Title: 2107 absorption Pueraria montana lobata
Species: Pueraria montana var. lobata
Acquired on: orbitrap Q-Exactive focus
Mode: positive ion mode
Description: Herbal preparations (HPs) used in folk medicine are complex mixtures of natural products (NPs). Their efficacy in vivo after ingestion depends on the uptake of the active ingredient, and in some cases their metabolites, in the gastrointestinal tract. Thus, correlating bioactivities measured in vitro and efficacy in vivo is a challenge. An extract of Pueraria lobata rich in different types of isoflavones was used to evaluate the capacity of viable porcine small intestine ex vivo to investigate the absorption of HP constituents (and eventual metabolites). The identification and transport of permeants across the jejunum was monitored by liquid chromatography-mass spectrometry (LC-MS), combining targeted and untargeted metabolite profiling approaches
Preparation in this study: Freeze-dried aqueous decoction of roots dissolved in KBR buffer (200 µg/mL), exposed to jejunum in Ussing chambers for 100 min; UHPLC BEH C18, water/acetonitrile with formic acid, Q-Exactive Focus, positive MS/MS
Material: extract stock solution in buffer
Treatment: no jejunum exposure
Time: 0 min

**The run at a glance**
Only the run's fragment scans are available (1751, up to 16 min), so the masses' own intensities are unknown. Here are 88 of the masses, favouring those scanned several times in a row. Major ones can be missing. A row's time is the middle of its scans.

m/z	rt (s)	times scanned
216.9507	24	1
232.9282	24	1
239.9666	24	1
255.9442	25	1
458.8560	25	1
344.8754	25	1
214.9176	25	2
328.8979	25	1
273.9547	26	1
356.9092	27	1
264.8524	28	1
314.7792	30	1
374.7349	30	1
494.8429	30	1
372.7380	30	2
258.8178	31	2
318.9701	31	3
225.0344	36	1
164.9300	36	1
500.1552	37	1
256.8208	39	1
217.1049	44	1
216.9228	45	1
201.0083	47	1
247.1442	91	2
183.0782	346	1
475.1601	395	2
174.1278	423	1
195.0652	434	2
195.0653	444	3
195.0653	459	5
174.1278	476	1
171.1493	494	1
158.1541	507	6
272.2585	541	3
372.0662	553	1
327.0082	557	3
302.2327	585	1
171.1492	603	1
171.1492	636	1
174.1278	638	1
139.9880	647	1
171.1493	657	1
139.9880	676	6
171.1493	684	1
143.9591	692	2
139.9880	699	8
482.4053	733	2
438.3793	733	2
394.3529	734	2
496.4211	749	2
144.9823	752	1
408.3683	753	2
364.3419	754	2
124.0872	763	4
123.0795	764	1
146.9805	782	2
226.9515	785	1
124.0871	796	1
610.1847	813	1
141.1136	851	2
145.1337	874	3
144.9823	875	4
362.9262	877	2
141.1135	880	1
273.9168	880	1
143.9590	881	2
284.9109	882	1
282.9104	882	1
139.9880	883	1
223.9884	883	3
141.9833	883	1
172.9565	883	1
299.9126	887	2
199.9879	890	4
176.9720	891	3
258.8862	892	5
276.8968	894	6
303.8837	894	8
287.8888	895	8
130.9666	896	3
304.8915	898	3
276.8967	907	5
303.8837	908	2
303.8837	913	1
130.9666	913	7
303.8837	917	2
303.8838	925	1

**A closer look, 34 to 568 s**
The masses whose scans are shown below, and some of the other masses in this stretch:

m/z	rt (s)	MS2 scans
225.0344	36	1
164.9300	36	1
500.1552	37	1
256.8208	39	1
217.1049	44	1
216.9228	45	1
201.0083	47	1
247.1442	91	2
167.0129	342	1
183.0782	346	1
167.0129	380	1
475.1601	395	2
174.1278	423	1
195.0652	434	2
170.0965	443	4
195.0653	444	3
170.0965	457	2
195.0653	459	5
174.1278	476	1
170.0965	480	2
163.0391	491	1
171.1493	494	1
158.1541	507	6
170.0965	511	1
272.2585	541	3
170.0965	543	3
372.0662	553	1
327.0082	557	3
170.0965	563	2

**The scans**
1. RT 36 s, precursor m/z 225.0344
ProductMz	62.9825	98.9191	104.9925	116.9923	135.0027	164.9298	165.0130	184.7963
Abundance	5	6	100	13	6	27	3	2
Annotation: Tentative formulas, best first: C7H14O4PS+ 0.11.

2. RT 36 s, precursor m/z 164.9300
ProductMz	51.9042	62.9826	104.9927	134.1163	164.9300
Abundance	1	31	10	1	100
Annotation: Likely inorganic or metal-containing ion.

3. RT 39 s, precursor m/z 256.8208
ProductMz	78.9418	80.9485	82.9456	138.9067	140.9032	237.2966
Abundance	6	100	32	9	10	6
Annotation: Likely inorganic or metal-containing ion.

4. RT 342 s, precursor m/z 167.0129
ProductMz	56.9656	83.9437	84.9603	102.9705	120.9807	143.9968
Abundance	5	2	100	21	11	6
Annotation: Likely inorganic or metal-containing ion.

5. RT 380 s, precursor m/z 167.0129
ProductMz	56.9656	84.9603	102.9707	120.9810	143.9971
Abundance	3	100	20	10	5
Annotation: Likely inorganic or metal-containing ion.

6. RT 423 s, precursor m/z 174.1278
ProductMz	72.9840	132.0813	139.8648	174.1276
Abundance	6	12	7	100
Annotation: Ion C12H16N+, likely [M+H]+ of C12H15N; structure open.

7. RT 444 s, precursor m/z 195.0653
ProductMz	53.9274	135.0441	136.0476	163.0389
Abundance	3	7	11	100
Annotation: Ion C10H11O4+, likely [M+H]+ of C10H10O4; structure open.
Peaks: 135.0441 = C8H7O2+ | 163.0389 = C9H7O3+

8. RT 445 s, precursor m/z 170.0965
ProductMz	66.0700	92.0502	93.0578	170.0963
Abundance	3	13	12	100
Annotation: The ion is C12H12N+.
Peaks: 92.0502 = C6H6N+ | 93.0578 = C6H7N+• | 170.0963 = C12H12N+ (precursor)

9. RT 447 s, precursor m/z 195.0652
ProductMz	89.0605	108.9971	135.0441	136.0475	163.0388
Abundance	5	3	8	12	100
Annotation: Ion C10H11O4+, likely [M+H]+ of C10H10O4; structure open.
Peaks: 135.0441 = C8H7O2+ | 163.0388 = C9H7O3+

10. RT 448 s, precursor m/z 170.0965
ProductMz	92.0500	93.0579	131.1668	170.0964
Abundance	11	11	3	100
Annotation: The ion is C12H12N+.
Peaks: 92.0500 = C6H6N+ | 93.0579 = C6H7N+• | 170.0964 = C12H12N+ (precursor)

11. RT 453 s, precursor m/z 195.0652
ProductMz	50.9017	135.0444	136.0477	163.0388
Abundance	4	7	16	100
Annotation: Ion C10H11O4+, likely [M+H]+ of C10H10O4; structure open.
Peaks: 135.0444 = C8H7O2+ | 163.0388 = C9H7O3+

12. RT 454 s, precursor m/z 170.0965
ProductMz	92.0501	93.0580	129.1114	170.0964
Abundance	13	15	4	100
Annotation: The ion is C12H12N+.
Peaks: 92.0501 = C6H6N+ | 93.0580 = C6H7N+• | 170.0964 = C12H12N+ (precursor)

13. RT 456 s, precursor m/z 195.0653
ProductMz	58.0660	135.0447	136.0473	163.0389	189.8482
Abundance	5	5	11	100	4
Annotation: Ion C10H11O4+, likely [M+H]+ of C10H10O4; structure open.
Peaks: 135.0447 = C8H7O2+ | 163.0389 = C9H7O3+

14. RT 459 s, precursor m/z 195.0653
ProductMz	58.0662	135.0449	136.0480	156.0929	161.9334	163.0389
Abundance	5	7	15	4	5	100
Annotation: Ion C10H11O4+, likely [M+H]+ of C10H10O4; structure open.
Peaks: 135.0449 = C8H7O2+ | 163.0389 = C9H7O3+

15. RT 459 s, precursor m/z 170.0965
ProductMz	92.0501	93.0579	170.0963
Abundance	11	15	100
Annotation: The ion is C12H12N+.
Peaks: 92.0501 = C6H6N+ | 93.0579 = C6H7N+• | 170.0963 = C12H12N+ (precursor)

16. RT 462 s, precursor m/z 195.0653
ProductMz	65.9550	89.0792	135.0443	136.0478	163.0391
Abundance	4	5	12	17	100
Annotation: Ion C10H11O4+, likely [M+H]+ of C10H10O4; structure open.
Peaks: 135.0443 = C8H7O2+ | 163.0391 = C9H7O3+

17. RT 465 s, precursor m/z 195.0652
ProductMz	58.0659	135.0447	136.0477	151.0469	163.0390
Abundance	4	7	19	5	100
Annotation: Ion C10H11O4+, likely [M+H]+ of C10H10O4; structure open.
Peaks: 135.0447 = C8H7O2+ | 163.0390 = C9H7O3+

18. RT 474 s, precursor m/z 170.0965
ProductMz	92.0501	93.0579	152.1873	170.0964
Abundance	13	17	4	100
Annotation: The ion is C12H12N+.
Peaks: 92.0501 = C6H6N+ | 93.0579 = C6H7N+• | 170.0964 = C12H12N+ (precursor)

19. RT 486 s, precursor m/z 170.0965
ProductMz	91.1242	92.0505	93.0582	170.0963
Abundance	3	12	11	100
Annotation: The ion is C12H12N+.
Peaks: 92.0505 = C6H6N+ | 93.0582 = C6H7N+• | 170.0963 = C12H12N+ (precursor)

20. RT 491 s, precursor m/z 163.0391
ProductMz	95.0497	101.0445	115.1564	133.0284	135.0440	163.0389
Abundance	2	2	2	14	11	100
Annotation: Ion C9H7O3+, likely [M+H]+ of C9H6O3; structure open.
Peaks: 133.0284 = C8H5O2+ | 135.0440 = C8H7O2+ | 163.0389 = C9H7O3+ (precursor)
Chance of each structure: 4-Methylphthalic anhydride, Cc1ccc2c(c1)C(=O)OC2=O as [M+H]+ (47%) | 3-hydroxy-4-methoxy-3H-2-benzofuran-1-one, COc1cccc2c1C(O)OC2=O as [M+H-H2O]+ (6%) | something else (47%)

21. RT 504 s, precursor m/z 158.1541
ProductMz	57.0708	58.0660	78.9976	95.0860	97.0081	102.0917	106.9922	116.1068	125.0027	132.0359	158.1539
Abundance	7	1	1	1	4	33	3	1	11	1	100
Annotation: The ion is C9H20NO+.
Peaks: 57.0708 = C4H9+ | 58.0660 = C3H8N+ | 102.0917 = C5H12NO+ | 158.1539 = C9H20NO+ (precursor)

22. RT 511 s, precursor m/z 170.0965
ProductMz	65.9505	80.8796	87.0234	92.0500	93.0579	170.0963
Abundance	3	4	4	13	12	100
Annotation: The ion is C12H12N+. Class: Benzene and substituted derivatives.
Peaks: 92.0500 = C6H6N+ | 93.0579 = C6H7N+• | 170.0963 = C12H12N+ (precursor)

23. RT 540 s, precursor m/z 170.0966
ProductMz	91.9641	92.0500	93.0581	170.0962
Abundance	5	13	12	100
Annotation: The ion is C12H12N+.
Peaks: 92.0500 = C6H6N+ | 93.0581 = C6H7N+• | 170.0962 = C12H12N+ (precursor)

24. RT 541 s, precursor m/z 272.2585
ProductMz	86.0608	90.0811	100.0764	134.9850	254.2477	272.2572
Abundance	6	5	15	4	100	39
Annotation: Ion C16H34NO2+, likely [M+H]+ of C16H33NO2; structure open.
Peaks: 86.0608 = C4H8NO+ | 100.0764 = C5H10NO+ | 254.2477 = C16H32NO+ | 272.2572 = C16H34NO2+ (precursor)

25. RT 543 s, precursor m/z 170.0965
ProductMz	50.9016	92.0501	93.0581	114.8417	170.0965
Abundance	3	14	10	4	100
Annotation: The ion is C12H12N+.
Peaks: 92.0501 = C6H6N+ | 93.0581 = C6H7N+• | 170.0965 = C12H12N+ (precursor)

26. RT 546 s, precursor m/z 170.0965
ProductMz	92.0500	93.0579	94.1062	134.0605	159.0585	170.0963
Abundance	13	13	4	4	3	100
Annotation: The ion is C12H12N+. Class: Benzene and substituted derivatives.
Peaks: 92.0500 = C6H6N+ | 93.0579 = C6H7N+• | 170.0963 = C12H12N+ (precursor)

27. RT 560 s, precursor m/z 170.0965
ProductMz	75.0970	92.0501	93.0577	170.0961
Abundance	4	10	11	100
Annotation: The ion is C12H12N+.
Peaks: 92.0501 = C6H6N+ | 93.0577 = C6H7N+• | 170.0961 = C12H12N+ (precursor)

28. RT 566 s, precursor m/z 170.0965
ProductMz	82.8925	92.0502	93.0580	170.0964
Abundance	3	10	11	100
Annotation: The ion is C12H12N+.
Peaks: 92.0502 = C6H6N+ | 93.0580 = C6H7N+• | 170.0964 = C12H12N+ (precursor)

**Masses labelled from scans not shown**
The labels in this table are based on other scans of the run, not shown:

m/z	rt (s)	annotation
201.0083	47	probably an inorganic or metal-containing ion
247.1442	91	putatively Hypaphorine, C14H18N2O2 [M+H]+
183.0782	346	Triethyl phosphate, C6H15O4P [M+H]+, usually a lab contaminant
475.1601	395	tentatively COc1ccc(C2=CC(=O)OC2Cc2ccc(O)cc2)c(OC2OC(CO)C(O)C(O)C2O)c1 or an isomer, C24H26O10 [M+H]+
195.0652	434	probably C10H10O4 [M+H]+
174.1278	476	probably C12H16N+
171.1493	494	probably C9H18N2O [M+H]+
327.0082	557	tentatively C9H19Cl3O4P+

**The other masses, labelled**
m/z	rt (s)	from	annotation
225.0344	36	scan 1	not assigned
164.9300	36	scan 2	probably an inorganic or metal-containing ion
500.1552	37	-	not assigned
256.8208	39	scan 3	probably an inorganic or metal-containing ion
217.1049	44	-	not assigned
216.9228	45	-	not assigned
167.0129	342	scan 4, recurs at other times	probably an inorganic or metal-containing ion (perhaps background, or a peak's tail)
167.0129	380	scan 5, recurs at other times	probably an inorganic or metal-containing ion (perhaps background, or a peak's tail)
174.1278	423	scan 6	probably C12H15N [M+H]+
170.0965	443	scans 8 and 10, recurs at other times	C12H12N+ (perhaps background, or a peak's tail)
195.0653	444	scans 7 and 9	probably C10H10O4 [M+H]+
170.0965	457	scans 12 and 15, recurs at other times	C12H12N+ (perhaps background, or a peak's tail)
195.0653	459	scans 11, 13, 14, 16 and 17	probably C10H10O4 [M+H]+
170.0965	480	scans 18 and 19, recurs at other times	C12H12N+ (perhaps background, or a peak's tail)
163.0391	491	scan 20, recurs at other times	probably C9H6O3 [M+H]+ (perhaps background, or a peak's tail)
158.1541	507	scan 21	C9H20NO+
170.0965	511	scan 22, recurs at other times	C12H12N+ (perhaps background, or a peak's tail)
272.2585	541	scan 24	probably C16H33NO2 [M+H]+
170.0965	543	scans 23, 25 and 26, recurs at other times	C12H12N+ (perhaps background, or a peak's tail)
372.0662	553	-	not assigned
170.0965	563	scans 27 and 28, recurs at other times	C12H12N+ (perhaps background, or a peak's tail)